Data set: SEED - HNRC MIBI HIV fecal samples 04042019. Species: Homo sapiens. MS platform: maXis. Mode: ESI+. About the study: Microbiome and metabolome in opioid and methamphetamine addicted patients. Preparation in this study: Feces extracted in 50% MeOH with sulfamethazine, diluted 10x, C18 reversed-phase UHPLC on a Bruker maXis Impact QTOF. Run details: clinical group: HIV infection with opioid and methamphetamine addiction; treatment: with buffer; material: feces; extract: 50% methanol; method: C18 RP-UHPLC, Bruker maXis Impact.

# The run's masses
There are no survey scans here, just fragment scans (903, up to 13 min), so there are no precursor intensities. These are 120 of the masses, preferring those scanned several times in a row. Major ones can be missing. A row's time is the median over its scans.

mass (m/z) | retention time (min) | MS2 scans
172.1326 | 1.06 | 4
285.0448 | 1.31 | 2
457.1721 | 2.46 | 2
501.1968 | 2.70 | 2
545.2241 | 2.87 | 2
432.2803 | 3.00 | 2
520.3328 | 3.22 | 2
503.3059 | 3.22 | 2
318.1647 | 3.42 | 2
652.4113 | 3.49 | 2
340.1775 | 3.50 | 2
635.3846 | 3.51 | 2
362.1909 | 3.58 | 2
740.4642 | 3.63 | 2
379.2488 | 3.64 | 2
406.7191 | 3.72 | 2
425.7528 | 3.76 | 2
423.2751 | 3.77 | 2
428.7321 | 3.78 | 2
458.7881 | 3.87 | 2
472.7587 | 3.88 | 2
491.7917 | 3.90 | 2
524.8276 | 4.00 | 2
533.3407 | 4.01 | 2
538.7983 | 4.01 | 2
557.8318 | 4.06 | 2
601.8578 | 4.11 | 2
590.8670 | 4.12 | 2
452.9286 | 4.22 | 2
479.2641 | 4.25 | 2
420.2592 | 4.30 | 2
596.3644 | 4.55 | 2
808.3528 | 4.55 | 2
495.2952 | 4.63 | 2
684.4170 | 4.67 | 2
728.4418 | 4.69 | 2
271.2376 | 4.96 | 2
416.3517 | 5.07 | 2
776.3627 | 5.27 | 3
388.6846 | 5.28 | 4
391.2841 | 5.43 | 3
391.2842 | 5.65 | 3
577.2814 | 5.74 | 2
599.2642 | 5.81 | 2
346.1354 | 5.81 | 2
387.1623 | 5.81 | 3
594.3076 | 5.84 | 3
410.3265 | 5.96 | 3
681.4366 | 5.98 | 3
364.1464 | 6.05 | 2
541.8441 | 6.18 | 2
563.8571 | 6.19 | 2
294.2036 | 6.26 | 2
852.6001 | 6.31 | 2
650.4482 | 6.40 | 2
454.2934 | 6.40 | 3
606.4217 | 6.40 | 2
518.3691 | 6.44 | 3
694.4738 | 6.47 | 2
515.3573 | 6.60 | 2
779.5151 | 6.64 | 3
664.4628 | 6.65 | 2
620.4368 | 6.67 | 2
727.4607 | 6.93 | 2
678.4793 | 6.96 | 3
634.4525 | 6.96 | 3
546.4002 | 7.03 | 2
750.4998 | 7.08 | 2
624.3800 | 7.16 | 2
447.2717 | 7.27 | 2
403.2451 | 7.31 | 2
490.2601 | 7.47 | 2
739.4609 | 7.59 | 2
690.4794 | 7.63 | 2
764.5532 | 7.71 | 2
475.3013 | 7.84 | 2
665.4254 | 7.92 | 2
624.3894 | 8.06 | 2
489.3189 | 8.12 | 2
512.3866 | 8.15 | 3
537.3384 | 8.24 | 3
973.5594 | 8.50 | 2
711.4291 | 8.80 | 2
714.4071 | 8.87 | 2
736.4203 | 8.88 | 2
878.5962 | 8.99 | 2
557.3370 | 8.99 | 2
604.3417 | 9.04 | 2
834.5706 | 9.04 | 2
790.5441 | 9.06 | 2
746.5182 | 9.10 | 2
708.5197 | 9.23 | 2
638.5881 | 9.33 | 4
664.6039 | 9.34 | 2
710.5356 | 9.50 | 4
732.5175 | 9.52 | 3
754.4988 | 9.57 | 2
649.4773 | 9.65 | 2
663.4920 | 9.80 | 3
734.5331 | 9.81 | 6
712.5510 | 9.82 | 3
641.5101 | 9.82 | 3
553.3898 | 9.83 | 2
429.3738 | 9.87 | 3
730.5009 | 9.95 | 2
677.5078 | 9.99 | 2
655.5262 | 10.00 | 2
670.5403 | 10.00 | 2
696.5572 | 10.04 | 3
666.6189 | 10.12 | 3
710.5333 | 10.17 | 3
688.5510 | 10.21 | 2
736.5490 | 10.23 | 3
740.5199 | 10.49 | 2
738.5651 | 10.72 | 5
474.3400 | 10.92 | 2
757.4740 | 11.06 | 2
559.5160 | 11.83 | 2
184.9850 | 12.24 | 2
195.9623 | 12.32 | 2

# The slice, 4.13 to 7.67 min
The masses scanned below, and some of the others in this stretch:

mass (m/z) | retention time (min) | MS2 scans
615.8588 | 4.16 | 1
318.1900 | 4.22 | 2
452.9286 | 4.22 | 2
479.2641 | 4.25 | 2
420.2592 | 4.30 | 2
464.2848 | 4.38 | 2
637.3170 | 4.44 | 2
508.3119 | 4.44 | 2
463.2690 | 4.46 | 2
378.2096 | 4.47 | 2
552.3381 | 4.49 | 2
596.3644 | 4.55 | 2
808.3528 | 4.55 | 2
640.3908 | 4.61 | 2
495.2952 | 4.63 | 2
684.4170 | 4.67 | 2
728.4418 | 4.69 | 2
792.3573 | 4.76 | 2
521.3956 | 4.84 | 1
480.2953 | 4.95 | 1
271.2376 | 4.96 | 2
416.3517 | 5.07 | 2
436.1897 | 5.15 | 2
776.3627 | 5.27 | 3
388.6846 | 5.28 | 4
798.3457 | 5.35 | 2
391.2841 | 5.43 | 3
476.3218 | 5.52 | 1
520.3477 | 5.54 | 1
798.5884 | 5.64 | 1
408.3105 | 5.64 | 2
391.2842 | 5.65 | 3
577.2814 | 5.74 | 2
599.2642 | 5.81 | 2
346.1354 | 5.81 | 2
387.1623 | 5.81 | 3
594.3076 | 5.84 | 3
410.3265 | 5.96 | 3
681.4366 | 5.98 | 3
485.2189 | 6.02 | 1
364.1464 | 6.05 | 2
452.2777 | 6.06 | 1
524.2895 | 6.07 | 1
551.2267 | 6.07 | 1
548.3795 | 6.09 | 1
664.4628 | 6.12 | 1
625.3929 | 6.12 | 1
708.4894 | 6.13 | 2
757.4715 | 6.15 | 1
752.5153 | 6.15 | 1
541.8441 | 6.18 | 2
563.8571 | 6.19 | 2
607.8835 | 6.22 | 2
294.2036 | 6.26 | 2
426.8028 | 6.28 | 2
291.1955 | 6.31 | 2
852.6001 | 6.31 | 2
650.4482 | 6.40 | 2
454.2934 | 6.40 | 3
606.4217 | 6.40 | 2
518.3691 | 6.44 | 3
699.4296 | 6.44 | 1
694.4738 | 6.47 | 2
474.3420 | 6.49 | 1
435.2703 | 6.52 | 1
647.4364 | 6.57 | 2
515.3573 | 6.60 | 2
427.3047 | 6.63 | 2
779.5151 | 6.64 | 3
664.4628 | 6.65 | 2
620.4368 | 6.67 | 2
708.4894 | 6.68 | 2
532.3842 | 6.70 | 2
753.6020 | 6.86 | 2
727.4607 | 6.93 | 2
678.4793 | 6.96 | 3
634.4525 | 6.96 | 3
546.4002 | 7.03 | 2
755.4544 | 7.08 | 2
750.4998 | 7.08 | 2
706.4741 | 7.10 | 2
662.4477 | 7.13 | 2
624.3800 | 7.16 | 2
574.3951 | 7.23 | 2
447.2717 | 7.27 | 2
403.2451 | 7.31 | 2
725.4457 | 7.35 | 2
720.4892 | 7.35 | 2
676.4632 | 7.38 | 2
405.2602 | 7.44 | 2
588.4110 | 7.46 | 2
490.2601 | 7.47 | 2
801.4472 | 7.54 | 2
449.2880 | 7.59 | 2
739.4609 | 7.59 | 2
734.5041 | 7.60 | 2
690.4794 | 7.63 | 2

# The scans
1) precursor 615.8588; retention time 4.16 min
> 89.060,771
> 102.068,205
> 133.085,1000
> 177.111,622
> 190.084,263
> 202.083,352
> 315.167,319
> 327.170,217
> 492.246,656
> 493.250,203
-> Small ions: 89.060 C4H9O2+. Possible markers: 89.060 (polyethylene glycol unit).

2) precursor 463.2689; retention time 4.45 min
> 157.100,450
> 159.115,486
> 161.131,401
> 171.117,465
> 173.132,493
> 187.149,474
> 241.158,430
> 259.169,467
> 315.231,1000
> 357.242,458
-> The ion is C26H39O7+.
Peak assignments: m/z 157.100 C12H13+; m/z 161.131 C12H17+; m/z 171.117 C13H15+; m/z 173.132 C13H17+; m/z 241.158 C17H21O+; m/z 259.169 C17H23O2+; m/z 315.231 C21H31O2+; m/z 357.242 C23H33O3+

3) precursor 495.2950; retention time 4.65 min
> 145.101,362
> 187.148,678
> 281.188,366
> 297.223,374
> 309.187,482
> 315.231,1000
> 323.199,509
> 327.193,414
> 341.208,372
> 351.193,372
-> Mass differences fit C6H12O6 to 315.231. Small ions: 145.101 C11H13+.

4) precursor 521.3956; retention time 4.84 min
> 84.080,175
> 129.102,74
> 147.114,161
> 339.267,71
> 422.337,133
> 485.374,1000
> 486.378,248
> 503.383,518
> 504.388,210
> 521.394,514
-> [M+H]+ of C30H52N2O5: Lys-DCA, CC(CCC(=O)NC(CCCCN)C(=O)O)C1CCC2C3CCC4CC(O)CCC4(C)C3CC(O)C12C, or an isomer much like it. Class: Steroids and steroid derivatives.
Ranked candidates for C30H52N2O5 [M+H]+: Lys-DCA, CC(CCC(=O)NC(CCCCN)C(=O)O)C1CCC2C3CCC4CC(O)CCC4(C)C3CC(O)C12C: 0.15; CC(CCC(=O)NCCCCC(N)C(=O)O)C1CCC2C3CCC4CC(O)CCC4(C)C3CC(O)C12C: 0.03; none of these: 0.82
Peak assignments: m/z 84.080 C5H10N+; m/z 129.102 C6H13N2O+; m/z 422.337 C26H46O4+•; m/z 485.374 C30H49N2O3+ (2 H2O lost); m/z 503.383 C30H51N2O4+ (H2O lost); m/z 521.394 C30H53N2O5+ (precursor)

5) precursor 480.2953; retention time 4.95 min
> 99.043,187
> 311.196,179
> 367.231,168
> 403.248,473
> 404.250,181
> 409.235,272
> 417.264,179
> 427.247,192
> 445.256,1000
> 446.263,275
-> Ion C26H42NO7+, likely [M+NH4]+ of C26H38O7; structure open.
Peak assignments: m/z 99.043 C5H7O2+; m/z 403.248 C24H35O5+ (C2H7NO2 lost); m/z 409.235 C26H33O4+; m/z 417.264 C25H37O5+ (CH5NO2 lost); m/z 427.247 C26H35O5+ (2 H2O + NH3 lost); m/z 445.256 C26H37O6+ (H2O + NH3 lost); m/z 446.263 C26H38O6+•

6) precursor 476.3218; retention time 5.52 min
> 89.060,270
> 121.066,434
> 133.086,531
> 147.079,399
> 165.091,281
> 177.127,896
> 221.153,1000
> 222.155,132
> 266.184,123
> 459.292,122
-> Ion C24H46NO8+, likely [M+NH4]+ of C24H42O8; structure open. Class: Benzene and substituted derivatives.
Ranked candidates for C24H42O8 [M+NH4]+: CC(C)(C)c1ccc(OCCOCCOCCOCCOCCOCCOCCO)cc1 (in silico): 0.20; none of these: 0.80
Peak assignments: m/z 89.060 C4H9O2+; m/z 133.086 C6H13O3+; m/z 147.079 C10H11O+; m/z 165.091 C10H13O2+; m/z 177.127 C12H17O+; m/z 221.153 C14H21O2+; m/z 459.292 C24H43O8+ (NH3 lost)

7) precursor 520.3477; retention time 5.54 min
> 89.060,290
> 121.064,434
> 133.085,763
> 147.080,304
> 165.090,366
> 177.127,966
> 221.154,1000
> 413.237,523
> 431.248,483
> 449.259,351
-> The ion is C26H50NO9+.
Peak assignments: m/z 89.060 C4H9O2+; m/z 121.064 C8H9O+; m/z 133.085 C6H13O3+; m/z 147.080 C10H11O+; m/z 165.090 C10H13O2+; m/z 177.127 C12H17O+; m/z 221.154 C14H21O2+; m/z 431.248 C21H37NO8+•

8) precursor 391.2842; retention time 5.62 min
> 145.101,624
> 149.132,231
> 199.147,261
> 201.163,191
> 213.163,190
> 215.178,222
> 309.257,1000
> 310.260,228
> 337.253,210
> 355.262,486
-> C24H38O4, seen as [M+H]+. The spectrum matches 12-Ketolithocholic acid, CC(CCC(=O)O)C1CCC2C3CCC4CC(O)CCC4(C)C3CC(=O)C12C (MSI level 2). Class: Lipids and lipid-like molecules > Steroids and steroid derivatives.
Peak assignments: m/z 145.101 C11H13+; m/z 149.132 C11H17+; m/z 199.147 C15H19+; m/z 201.163 C15H21+; m/z 213.163 C16H21+; m/z 215.178 C16H23+; m/z 309.257 C23H33+; m/z 337.253 C24H33O+ (3 H2O lost); m/z 355.262 C24H35O2+ (2 H2O lost)

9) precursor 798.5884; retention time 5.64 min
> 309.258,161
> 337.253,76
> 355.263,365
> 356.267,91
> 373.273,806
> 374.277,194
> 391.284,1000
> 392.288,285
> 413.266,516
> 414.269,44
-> Appears at about the same time as scan 8, and together they fit one molecule, C24H38O4, as [M+H]+ there and [2M+NH4]+ here. [2M+NH4]+ of C24H38O4; a weak lead is 12-Ketolithocholic acid, CC(CCC(=O)O)C1CCC2C3CCC4CC(O)CCC4(C)C3CC(=O)C12C or something close to it. Another ion of the same compound would help confirm this.
Peak assignments: m/z 309.258 C23H33+; m/z 337.253 C24H33O+; m/z 355.263 C24H35O2+; m/z 373.273 C24H37O3+; m/z 391.284 C24H39O4+; m/z 413.266 C26H37O4+

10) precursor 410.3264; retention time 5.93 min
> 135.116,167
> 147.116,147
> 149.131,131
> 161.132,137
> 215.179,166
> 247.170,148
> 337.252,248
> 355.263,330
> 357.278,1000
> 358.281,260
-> [M+NH4]+ of C24H40O4; probably Deoxycholic acid, CC(CCC(=O)O)C1CCC2C3CCC4CC(O)CCC4(C)C3CC(O)C12C or a near isomer. Class: Steroids and steroid derivatives.
Ranked candidates for C24H40O4 [M+NH4]+: Deoxycholic acid, CC(CCC(=O)O)C1CCC2C3CCC4CC(O)CCC4(C)C3CC(O)C12C: 0.15; Hyodeoxycholic acid, CC(CCC(=O)O)C1CCC2C3CC(O)C4CC(O)CCC4(C)C3CCC12C: 0.11; ChenoDeoxyCholic acid, CC(CCC(=O)O)C1CCC2C3C(O)CC4CC(O)CCC4(C)C3CCC12C: 0.07; CC1CCC2(C)C(C1)CC(O)C1C3CCC(C(C)CCC(=O)O)C3C(O)CC12: 0.06; CC(CCC(=O)O)C1CCC2C3CCC4CC(O)CCC4(C)C3C(O)CC12C: 0.04; none of these: 0.57
Peak assignments: m/z 135.116 C10H15+; m/z 147.116 C11H15+; m/z 161.132 C12H17+; m/z 215.179 C16H23+; m/z 357.278 C24H37O2+ (2 H2O + NH3 lost)

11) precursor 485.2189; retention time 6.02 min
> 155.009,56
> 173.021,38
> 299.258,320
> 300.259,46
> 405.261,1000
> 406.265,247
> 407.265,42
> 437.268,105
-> Best ion formula, uncertain: C22H38NaO8S+.
Peak assignments: m/z 299.258 C18H35O3+; m/z 405.261 C22H38NaO5+ (SO3 lost)

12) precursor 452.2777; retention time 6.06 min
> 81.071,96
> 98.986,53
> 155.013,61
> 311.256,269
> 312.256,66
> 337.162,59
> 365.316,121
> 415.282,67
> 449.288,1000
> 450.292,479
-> The ion is C21H43NO7P+. A better scan would help confirm this. Much of the strong signal is not assigned to this ion.

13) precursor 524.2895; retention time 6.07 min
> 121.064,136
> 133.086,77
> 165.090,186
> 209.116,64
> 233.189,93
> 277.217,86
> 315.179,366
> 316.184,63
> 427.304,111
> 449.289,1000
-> Ion C24H46NO9S+, likely [M+NH4]+ of C24H42O9S; structure open. Much of the strong signal is not assigned to this ion.

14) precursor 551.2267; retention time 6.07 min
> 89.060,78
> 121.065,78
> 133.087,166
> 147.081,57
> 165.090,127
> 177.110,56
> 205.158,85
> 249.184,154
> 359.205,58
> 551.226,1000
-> Elutes with scan 13, and the two masses fit one molecule, C24H42O9S, as [M+NH4]+ there and [M+2Na-H]+ here. Without that clue: Small ions: 121.065 C8H9O+, 89.060 C4H9O2+. Possible markers: 89.060 (polyethylene glycol unit).

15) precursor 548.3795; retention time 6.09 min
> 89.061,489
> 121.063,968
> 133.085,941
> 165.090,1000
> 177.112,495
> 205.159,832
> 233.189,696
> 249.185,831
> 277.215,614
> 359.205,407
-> Ion C28H54NO9+, likely [M+NH4]+ of C28H50O9; structure open.
Peak assignments: m/z 121.063 C8H9O+; m/z 133.085 C6H13O3+; m/z 165.090 C10H13O2+; m/z 177.112 C8H17O4+; m/z 205.159 C14H21O+; m/z 233.189 C16H25O+; m/z 249.185 C16H25O2+; m/z 277.215 C18H29O2+; m/z 359.205 C18H31O7+

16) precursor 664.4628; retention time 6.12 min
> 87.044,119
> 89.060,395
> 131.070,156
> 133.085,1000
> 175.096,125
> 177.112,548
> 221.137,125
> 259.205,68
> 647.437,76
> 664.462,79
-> Best ion formula, uncertain: C34H66NO11+.
Ranked candidates for C34H62O11 [M+NH4]+: Oxtoxynol-10, CC(C)(C)CC(C)(C)c1ccc(OCCOCCOCCOCCOCCOCCOCCOCCOCCOCCO)cc1: 0.35; CCCCCCCCc1ccc(OCCOCCOCCOCCOCCOCCOCCOCCOCCOCCO)cc1: 0.08; CCCCCCCCc1ccccc1OCCOCCOCCOCCOCCOCCOCCOCCOCCOCCO: 0.06; CC(C)(C)c1ccc(OCCOCCOCCOCCOCCOCCOCCOCCOCCOCCO)c(C(C)(C)C)c1: 0.06; CCCCCC(C)(C)c1ccc(OCCOCCOCCOCCOCCOCCOCCOCCOCCOCCO)cc1: 0.05; none of these: 0.40
Peak assignments: m/z 87.044 C4H7O2+; m/z 89.060 C4H9O2+; m/z 131.070 C6H11O3+; m/z 133.085 C6H13O3+; m/z 175.096 C8H15O4+; m/z 177.112 C8H17O4+; m/z 221.137 C10H21O5+; m/z 259.205 C18H27O+; m/z 647.437 C34H63O11+ (NH3 lost); m/z 664.462 C34H66NO11+ (precursor)

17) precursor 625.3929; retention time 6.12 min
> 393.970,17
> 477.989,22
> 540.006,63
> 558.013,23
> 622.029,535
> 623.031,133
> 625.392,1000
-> Best ion formula, uncertain: C32H58NaO10+. Another ion of the same compound would help confirm this.

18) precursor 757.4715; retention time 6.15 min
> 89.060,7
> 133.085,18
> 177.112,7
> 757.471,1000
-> Ion C38H70NaO13+, likely [M+Na]+ of C38H70O13; structure open. Another ion of the same compound would help confirm this.
Peak assignments: m/z 133.085 C6H13O3+; m/z 177.112 C8H17O4+; m/z 757.471 C38H70NaO13+ (precursor)

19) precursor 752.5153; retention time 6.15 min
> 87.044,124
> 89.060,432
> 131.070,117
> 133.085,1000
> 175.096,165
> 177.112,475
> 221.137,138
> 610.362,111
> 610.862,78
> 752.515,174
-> Appears at about the same time as scan 18, and together they fit one molecule, C38H70O13, as [M+Na]+ there and [M+NH4]+ here. The ion is then C38H74NO13+.
Ranked candidates for C38H70O13 [M+NH4]+: CC(C)(C)CC(C)(C)c1ccc(OCCOCCOCCOCCOCCOCCOCCOCCOCCOCCOCCOCCO)cc1: 0.48; CCCCCCCCc1ccc(OCCOCCOCCOCCOCCOCCOCCOCCOCCOCCOCCOCCO)cc1: 0.07; none of these: 0.45
Peak assignments: m/z 87.044 C4H7O2+; m/z 89.060 C4H9O2+; m/z 131.070 C6H11O3+; m/z 133.085 C6H13O3+; m/z 175.096 C8H15O4+; m/z 177.112 C8H17O4+; m/z 221.137 C10H21O5+; m/z 752.515 C38H74NO13+ (precursor)

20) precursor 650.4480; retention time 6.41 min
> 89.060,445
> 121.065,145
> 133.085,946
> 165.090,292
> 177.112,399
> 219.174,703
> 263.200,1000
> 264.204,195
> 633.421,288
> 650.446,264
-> [M+NH4]+ of C33H60O11; a weak lead is CCCCCCCCOc1ccc(COCCOCCOCCOCCOCCOCCOCCOCCOCCO)cc1 or something close to it. Class: Benzene and substituted derivatives.
Peak assignments: m/z 89.060 C4H9O2+; m/z 121.065 C8H9O+; m/z 133.085 C6H13O3+; m/z 165.090 C10H13O2+; m/z 177.112 C8H17O4+; m/z 219.174 C15H23O+; m/z 263.200 C17H27O2+; m/z 633.421 C33H61O11+ (NH3 lost); m/z 650.446 C33H64NO11+ (precursor)

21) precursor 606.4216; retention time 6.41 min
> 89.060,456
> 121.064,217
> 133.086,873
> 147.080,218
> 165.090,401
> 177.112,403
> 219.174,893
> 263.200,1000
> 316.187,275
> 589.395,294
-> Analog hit: Nonoxynol-9 | CCCCCCCCCc1ccc(OCCOCCOCCOCCOCCOCCOCCOCCOCCO)cc1 | [M+NH4]+ | delta -28.0313 | -C2H4. Likely C31H56O10, observed as [M+NH4]+. The link is tentative.
Peak assignments: m/z 89.060 C4H9O2+; m/z 121.064 C8H9O+; m/z 133.086 C6H13O3+; m/z 147.080 C10H11O+; m/z 165.090 C10H13O2+; m/z 177.112 C8H17O4+; m/z 219.174 C15H23O+; m/z 263.200 C17H27O2+; m/z 589.395 C31H57O10+ (NH3 lost)

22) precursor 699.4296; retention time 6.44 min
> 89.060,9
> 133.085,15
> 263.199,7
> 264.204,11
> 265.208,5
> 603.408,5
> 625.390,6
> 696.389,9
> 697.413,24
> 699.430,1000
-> The ion is C35H64NaO12+. Another ion of the same compound would help confirm this.

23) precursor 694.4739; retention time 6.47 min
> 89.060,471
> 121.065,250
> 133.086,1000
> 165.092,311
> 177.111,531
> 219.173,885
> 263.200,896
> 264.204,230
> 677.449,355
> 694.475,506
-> Ion C35H68NO12+, likely [M+NH4]+ of C35H64O12; structure open. Class: Phenol ethers.
Peak assignments: m/z 89.060 C4H9O2+; m/z 121.065 C8H9O+; m/z 133.086 C6H13O3+; m/z 177.111 C8H17O4+; m/z 219.173 C15H23O+; m/z 263.200 C17H27O2+; m/z 694.475 C35H68NO12+ (precursor)

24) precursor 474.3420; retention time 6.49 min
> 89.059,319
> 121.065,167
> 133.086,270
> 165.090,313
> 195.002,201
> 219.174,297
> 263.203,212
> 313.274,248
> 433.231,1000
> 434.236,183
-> Ion C25H48NO7+, likely [M+NH4]+ of C25H44O7; structure open.

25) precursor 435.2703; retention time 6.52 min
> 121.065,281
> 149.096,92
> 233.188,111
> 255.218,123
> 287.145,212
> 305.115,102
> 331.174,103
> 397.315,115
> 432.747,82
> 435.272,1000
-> Best ion formula, uncertain: C23H40NaO6+. Another ion of the same compound would help confirm this.
Peak assignments: m/z 121.065 C8H9O+; m/z 149.096 C10H13O+; m/z 233.188 C14H26NaO+; m/z 287.145 C12H24NaO6+; m/z 435.272 C23H40NaO6+ (precursor)

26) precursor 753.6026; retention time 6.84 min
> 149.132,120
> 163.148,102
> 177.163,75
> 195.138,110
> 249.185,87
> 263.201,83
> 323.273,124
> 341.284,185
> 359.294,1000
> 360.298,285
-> The ion is C48H81O6+. Class: Steroids and steroid derivatives.
Peak assignments: m/z 149.132 C11H17+; m/z 163.148 C12H19+; m/z 177.163 C13H21+; m/z 195.138 C12H19O2+; m/z 249.185 C16H25O2+; m/z 263.201 C17H27O2+; m/z 323.273 C24H35+; m/z 341.284 C24H37O+; m/z 359.294 C24H39O2+

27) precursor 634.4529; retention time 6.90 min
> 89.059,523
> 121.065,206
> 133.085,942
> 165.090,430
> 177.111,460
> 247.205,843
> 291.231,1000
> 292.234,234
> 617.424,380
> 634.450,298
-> Tentative: Nonoxynol-9 (C33H60O10, [M+NH4]+), CCCCCCCCCc1ccc(OCCOCCOCCOCCOCCOCCOCCOCCOCCO)cc1, or a close isomer. Compound class: Phenol ethers.
Peak assignments: m/z 89.059 C4H9O2+; m/z 121.065 C8H9O+; m/z 133.085 C6H13O3+; m/z 165.090 C10H13O2+; m/z 177.111 C8H17O4+; m/z 247.205 C17H27O+; m/z 291.231 C19H31O2+; m/z 617.424 C33H61O10+ (NH3 lost); m/z 634.450 C33H64NO10+ (precursor)

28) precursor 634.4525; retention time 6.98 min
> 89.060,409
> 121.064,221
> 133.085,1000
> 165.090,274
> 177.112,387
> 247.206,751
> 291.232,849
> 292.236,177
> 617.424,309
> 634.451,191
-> [M+NH4]+ of C33H60O10. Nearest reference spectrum Nonoxynol-9, C(COCCOCCOCCOCCO)OCCOCCOCCOCCOc1ccc(CCCCCCCCC)cc1; the fit is partial, so an isomer is as likely. (Phenol ethers).
Peak assignments: m/z 89.060 C4H9O2+; m/z 121.064 C8H9O+; m/z 133.085 C6H13O3+; m/z 165.090 C10H13O2+; m/z 177.112 C8H17O4+; m/z 247.206 C17H27O+; m/z 291.232 C19H31O2+; m/z 617.424 C33H61O10+ (NH3 lost); m/z 634.451 C33H64NO10+ (precursor)

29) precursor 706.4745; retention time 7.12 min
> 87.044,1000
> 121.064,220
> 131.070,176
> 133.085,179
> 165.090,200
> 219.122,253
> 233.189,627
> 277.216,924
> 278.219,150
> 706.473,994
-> Ion C36H68NO12+, likely [M+NH4]+ of C36H64O12; structure open.
Ranked candidates for C36H64O12 [M+NH4]+: CCCCCCCCc1ccc(OCCOCCOCCOCCOCCOCCOCCOCCOCCOCCOC(C)=O)cc1: 0.20; CC(=O)OCCOCCOCCOCCOCCOCCOCCOCCOCCOCCOc1ccc(C(C)(C)CC(C)(C)C)cc1 (in silico): 0.13; none of these: 0.67
Peak assignments: m/z 87.044 C4H7O2+; m/z 121.064 C8H9O+; m/z 131.070 C6H11O3+; m/z 133.085 C6H13O3+; m/z 165.090 C10H13O2+; m/z 219.122 C10H19O5+; m/z 233.189 C16H25O+; m/z 277.216 C18H29O2+; m/z 706.473 C36H68NO12+ (precursor)

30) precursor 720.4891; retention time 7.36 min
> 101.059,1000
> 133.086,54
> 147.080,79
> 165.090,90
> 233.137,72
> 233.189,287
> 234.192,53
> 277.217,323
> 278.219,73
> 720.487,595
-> Ion C37H70NO12+, likely [M+NH4]+ of C37H66O12; structure open.
Ranked candidates for C37H66O12 [M+NH4]+: CCCCCCCCc1ccc(OCCOCCOCCOCCOCCOCCOCCOCCOCCOCCOC(=O)CC)cc1 (in silico): 0.16; CCC(=O)OCCOCCOCCOCCOCCOCCOCCOCCOCCOCCOc1ccc(C(C)(C)CC(C)(C)C)cc1 (in silico): 0.06; CCCCCCCCc1ccc(OCCOCCOCCOCCOCCOCCOCCOCCOCCOCCC(=O)OCC)cc1: 0.05; none of these: 0.73
Peak assignments: m/z 101.059 C5H9O2+; m/z 133.086 C6H13O3+; m/z 147.080 C10H11O+; m/z 165.090 C10H13O2+; m/z 233.137 C11H21O5+; m/z 233.189 C16H25O+; m/z 277.217 C18H29O2+; m/z 720.487 C37H70NO12+ (precursor)

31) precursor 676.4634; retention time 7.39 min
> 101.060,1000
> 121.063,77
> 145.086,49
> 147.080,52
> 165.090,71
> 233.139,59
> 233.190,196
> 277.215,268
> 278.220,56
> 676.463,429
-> Ion C35H66NO11+, likely [M+NH4]+ of C35H62O11; structure open. Class: Benzene and substituted derivatives.
Ranked candidates for C35H62O11 [M+NH4]+: CCC(=O)OCCOCCOCCOCCOCCOCCOCCOCCOCCOc1ccc(C(C)(C)CC(C)(C)C)cc1 (in silico): 0.11; none of these: 0.89
Peak assignments: m/z 101.060 C5H9O2+; m/z 121.063 C8H9O+; m/z 145.086 C7H13O3+; m/z 147.080 C10H11O+; m/z 165.090 C10H13O2+; m/z 233.190 C16H25O+; m/z 277.215 C18H29O2+; m/z 676.463 C35H66NO11+ (precursor)

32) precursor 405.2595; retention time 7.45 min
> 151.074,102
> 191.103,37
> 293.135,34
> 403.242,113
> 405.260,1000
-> Best ion formula, uncertain: C22H38NaO5+. A better scan would help confirm this.

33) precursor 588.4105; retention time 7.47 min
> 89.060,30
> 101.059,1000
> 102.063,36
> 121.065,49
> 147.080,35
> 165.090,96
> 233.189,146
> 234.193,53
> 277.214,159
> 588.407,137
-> Ion C31H58NO9+, likely [M+NH4]+ of C31H54O9; structure open.
Ranked candidates for C31H54O9 [M+NH4]+: CCCCCCCCc1ccc(OCCOCCOCCOCCOCCOCCOCCOC(=O)CC)cc1 (in silico): 0.18; CCCCCCCCc1ccc(OCCOCCOCCOCCOCCOCCOCCC(=O)OCC)cc1: 0.05; CCC(=O)OCCOCCOCCOCCOCCOCCOCCOc1ccc(C(C)(C)CC(C)(C)C)cc1 (in silico): 0.03; none of these: 0.74
Peak assignments: m/z 101.059 C5H9O2+; m/z 121.065 C8H9O+; m/z 165.090 C10H13O2+; m/z 233.189 C16H25O+; m/z 588.407 C31H58NO9+ (precursor)

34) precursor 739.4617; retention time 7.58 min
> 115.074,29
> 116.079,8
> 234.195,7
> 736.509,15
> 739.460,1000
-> The ion is C38H68NaO12+. Another ion of the same compound would help confirm this.

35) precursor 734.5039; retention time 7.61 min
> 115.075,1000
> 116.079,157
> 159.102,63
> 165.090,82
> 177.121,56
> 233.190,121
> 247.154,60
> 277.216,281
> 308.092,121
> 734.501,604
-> [M+NH4]+ of C38H68O12; best candidate, uncertain: CCCCCCCCc1ccc(OCCOCCOCCOCCOCCOCCOCCOCCOCCOCCOC(=O)CCC)cc1. Class: Phenol ethers.
Ranked candidates: CCCCCCCCc1ccc(OCCOCCOCCOCCOCCOCCOCCOCCOCCOCCOC(=O)CCC)cc1 as [M+NH4]+: 0.60; C=COCCOCCOCCOCCOCCOCCOCCOCCOCCOCCOCCOc1ccc(CCCCCCCC)cc1 as [M+NH4]+: 0.05; CCCCCCCCc1ccc(OCCOCCOCCOCCOCCOCCOCCOCCOCCOCCOCCOCCN)cc1 as [M+H]+: 0.04; CCCC(=O)OCCOCCOCCOCCOCCOCCOCCOCCOCCOCCOc1ccc(C(C)(C)CC(C)(C)C)cc1 as [M+NH4]+ (in silico): 0.03; none of these: 0.28
Peak assignments: m/z 115.075 C6H11O2+; m/z 165.090 C10H13O2+; m/z 233.190 C16H25O+; m/z 247.154 C12H23O5+; m/z 277.216 C18H29O2+; m/z 308.092 C18H14NO4+; m/z 734.501 C38H72NO12+ (precursor)

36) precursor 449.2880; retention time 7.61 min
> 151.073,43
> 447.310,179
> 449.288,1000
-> Best ion formula, uncertain: C24H42NaO6+. Another ion of the same compound would help confirm this.

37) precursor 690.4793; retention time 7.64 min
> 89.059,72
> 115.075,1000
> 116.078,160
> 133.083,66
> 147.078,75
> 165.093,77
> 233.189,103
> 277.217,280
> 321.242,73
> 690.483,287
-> Small ions: 115.075 C6H11O2+, 89.059 C4H9O2+.

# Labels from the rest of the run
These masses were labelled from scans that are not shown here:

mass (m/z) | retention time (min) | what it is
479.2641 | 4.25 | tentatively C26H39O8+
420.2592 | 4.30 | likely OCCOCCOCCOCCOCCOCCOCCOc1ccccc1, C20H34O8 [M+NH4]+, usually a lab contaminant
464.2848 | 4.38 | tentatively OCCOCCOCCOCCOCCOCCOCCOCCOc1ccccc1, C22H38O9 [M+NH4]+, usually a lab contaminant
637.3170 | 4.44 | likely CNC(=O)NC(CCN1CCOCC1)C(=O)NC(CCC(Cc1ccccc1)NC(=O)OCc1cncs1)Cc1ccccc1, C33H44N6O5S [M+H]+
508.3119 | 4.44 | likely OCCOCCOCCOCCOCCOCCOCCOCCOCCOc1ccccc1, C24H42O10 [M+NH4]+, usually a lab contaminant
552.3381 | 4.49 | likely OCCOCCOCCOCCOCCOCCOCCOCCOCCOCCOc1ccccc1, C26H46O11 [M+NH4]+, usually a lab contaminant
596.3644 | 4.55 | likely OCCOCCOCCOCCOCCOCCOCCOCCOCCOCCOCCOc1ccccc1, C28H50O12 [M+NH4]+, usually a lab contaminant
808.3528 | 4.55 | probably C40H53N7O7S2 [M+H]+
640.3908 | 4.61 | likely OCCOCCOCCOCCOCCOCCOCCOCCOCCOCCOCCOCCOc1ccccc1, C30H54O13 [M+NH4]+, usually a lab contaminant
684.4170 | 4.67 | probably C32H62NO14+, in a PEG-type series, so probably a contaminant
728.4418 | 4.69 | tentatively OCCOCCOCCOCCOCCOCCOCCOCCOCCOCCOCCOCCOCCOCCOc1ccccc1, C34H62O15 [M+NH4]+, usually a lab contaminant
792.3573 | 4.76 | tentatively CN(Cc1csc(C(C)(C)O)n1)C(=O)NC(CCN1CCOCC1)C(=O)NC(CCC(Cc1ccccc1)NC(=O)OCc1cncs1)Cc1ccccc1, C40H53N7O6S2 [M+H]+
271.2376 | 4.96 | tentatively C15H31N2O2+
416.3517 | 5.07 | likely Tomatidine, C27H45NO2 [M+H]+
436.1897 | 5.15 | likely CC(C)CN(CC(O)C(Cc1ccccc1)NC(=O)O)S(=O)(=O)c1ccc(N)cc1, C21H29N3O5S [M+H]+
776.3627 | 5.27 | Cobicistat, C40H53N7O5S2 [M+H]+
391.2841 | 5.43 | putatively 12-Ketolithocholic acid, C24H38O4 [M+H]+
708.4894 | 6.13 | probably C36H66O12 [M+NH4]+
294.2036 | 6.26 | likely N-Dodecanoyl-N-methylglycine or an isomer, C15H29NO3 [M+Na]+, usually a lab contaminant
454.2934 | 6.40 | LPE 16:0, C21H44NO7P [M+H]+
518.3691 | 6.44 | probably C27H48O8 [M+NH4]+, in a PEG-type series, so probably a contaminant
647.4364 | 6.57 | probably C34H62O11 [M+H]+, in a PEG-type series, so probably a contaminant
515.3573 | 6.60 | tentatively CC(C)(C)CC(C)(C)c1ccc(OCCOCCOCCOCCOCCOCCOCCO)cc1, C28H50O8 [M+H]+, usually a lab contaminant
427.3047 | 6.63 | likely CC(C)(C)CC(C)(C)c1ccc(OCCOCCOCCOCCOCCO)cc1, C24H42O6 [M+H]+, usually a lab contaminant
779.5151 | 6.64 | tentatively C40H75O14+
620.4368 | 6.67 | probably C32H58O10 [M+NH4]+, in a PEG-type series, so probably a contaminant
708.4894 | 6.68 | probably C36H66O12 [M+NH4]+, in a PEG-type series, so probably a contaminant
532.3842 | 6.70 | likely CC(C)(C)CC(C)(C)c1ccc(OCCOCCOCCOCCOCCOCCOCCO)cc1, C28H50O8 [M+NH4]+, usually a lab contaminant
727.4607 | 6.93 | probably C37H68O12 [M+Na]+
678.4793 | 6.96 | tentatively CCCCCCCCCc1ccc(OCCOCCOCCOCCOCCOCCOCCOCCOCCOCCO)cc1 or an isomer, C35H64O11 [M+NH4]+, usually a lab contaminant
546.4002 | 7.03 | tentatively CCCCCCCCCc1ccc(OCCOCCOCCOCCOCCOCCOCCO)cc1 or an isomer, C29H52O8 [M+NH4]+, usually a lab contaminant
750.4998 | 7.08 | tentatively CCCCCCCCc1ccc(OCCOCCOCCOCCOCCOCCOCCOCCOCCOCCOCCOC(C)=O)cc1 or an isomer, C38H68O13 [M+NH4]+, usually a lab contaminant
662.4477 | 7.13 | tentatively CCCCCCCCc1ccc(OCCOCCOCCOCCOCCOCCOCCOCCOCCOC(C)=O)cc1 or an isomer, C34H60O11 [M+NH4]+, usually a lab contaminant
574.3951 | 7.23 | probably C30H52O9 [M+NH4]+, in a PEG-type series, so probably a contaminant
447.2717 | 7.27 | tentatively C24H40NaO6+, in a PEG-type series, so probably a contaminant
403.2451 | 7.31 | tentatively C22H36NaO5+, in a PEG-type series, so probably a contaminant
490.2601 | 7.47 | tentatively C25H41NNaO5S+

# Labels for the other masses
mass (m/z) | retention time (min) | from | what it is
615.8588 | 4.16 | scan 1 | unknown
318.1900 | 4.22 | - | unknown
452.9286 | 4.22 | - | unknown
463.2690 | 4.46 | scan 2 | C26H39O7+
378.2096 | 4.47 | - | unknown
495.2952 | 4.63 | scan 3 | unknown
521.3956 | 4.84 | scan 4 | Lys-DCA or an isomer, C30H52N2O5 [M+H]+
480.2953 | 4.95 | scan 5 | probably C26H38O7 [M+NH4]+
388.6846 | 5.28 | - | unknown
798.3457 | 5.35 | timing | probably [M+Na]+ of the molecule that gives 776.3627 (Cobicistat)
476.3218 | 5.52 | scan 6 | probably C24H42O8 [M+NH4]+, in a PEG-type series, so probably a contaminant
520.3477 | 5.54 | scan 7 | C26H50NO9+, in a PEG-type series, so probably a contaminant
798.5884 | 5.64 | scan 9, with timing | probably [2M+NH4]+ of the molecule that gives 391.2842 (putatively 12-Ketolithocholic acid)
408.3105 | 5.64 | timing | probably [M+NH4]+ of the molecule that gives 391.2842 (putatively 12-Ketolithocholic acid)
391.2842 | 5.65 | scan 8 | putatively 12-Ketolithocholic acid, C24H38O4 [M+H]+
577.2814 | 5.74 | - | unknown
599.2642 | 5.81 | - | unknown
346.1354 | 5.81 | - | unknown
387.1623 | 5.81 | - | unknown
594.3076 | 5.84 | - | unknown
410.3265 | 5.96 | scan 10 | likely Deoxycholic acid or an isomer, C24H40O4 [M+NH4]+
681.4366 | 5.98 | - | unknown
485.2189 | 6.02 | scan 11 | tentatively C22H38NaO8S+
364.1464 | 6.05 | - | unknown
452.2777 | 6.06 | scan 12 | probably C21H43NO7P+ (the spectrum may be mixed)
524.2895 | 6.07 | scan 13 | probably C24H42O9S [M+NH4]+ (the spectrum may be mixed)
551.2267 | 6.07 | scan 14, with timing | probably [M+2Na-H]+ of the molecule that gives 524.2895 (C24H42O9S)
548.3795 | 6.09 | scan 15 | probably C28H50O9 [M+NH4]+
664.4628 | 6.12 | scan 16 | tentatively C34H66NO11+
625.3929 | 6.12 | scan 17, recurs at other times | tentatively C32H58NaO10+ (perhaps background, or a peak's tail)
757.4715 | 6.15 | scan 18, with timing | probably [M+Na]+ of the molecule that gives 752.5153 (C38H70O13)
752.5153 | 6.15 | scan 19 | probably C38H70O13 [M+NH4]+
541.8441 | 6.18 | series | likely a PEG-type polymer or detergent, one of a series 44.026 Da apart in neutral mass
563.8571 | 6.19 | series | likely a PEG-type polymer or detergent, one of a series 44.026 Da apart in neutral mass
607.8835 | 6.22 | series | likely a PEG-type polymer or detergent, one of a series 44.026 Da apart in neutral mass
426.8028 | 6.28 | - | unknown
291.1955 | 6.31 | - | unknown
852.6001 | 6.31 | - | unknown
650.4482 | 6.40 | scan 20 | tentatively CCCCCCCCOc1ccc(COCCOCCOCCOCCOCCOCCOCCOCCOCCO)cc1 or an isomer, C33H60O11 [M+NH4]+, usually a lab contaminant
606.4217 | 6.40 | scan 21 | probably C31H56O10 [M+NH4]+, in a PEG-type series, so probably a contaminant
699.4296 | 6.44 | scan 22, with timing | probably [M+Na]+ of the molecule that gives 694.4738 (C35H64O12), in a PEG-type series, so probably a contaminant
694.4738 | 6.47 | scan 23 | probably C35H64O12 [M+NH4]+, in a PEG-type series, so probably a contaminant
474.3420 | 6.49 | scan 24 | probably C25H44O7 [M+NH4]+, in a PEG-type series, so probably a contaminant
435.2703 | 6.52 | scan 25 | tentatively C23H40NaO6+
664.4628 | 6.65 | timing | probably [M+NH4]+ of the molecule that gives 647.4364 (C34H62O11), in a PEG-type series, so probably a contaminant
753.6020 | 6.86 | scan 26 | C48H81O6+
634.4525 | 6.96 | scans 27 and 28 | tentatively Nonoxynol-9 or an isomer, C33H60O10 [M+NH4]+, usually a lab contaminant
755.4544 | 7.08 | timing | probably [M+Na]+ of the molecule that gives 750.4998 (C38H68O13), usually a lab contaminant
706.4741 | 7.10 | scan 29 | probably C36H64O12 [M+NH4]+, in a PEG-type series, so probably a contaminant
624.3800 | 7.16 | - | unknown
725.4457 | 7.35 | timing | probably [M+Na]+ of the molecule that gives 720.4892 (C37H66O12)
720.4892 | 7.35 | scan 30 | probably C37H66O12 [M+NH4]+
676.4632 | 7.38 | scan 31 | probably C35H62O11 [M+NH4]+
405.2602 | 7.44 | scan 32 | tentatively C22H38NaO5+
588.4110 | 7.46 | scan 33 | probably C31H54O9 [M+NH4]+
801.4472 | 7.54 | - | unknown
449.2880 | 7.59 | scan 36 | tentatively C24H42NaO6+
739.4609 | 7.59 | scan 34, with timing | probably [M+Na]+ of the molecule that gives 734.5041 (C38H68O12), usually a lab contaminant
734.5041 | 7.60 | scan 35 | tentatively CCCCCCCCc1ccc(OCCOCCOCCOCCOCCOCCOCCOCCOCCOCCOC(=O)CCC)cc1, C38H68O12 [M+NH4]+, usually a lab contaminant
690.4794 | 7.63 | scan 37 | unknown

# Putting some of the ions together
- At 5.27 min, 2 masses probably come from one molecule, Cobicistat (C40H53N7O5S2): 776.3627 [M+H]+ and 798.3457 [M+Na]+.
- At 5.65 min, 3 masses probably come from one molecule, putatively 12-Ketolithocholic acid (C24H38O4): 391.2842 [M+H]+, 408.3105 [M+NH4]+ and 798.5884 [2M+NH4]+.
- At 6.07 min, 2 masses probably come from one molecule, C24H42O9S: 524.2895 [M+NH4]+ and 551.2267 [M+2Na-H]+.
- At 6.15 min, 2 masses probably come from one molecule, C38H70O13: 752.5153 [M+NH4]+ and 757.4715 [M+Na]+.
- At 6.47 min, 2 masses probably come from one molecule, C35H64O12, in a PEG-type series, so probably a contaminant: 694.4738 [M+NH4]+ and 699.4296 [M+Na]+.
- At 6.57 min, 2 masses probably come from one molecule, C34H62O11, in a PEG-type series, so probably a contaminant: 647.4364 [M+H]+ and 664.4628 [M+NH4]+.
- At 7.08 min, 2 masses probably come from one molecule, tentatively CCCCCCCCc1ccc(OCCOCCOCCOCCOCCOCCOCCOCCOCCOCCOCCOC(C)=O)cc1 or an isomer (C38H68O13), usually a lab contaminant: 750.4998 [M+NH4]+ and 755.4544 [M+Na]+.
- At 7.35 min, 2 masses probably come from one molecule, C37H66O12: 720.4892 [M+NH4]+ and 725.4457 [M+Na]+.
- At 7.60 min, 2 masses probably come from one molecule, tentatively CCCCCCCCc1ccc(OCCOCCOCCOCCOCCOCCOCCOCCOCCOCCOC(=O)CCC)cc1 (C38H68O12), usually a lab contaminant: 734.5041 [M+NH4]+ and 739.4609 [M+Na]+.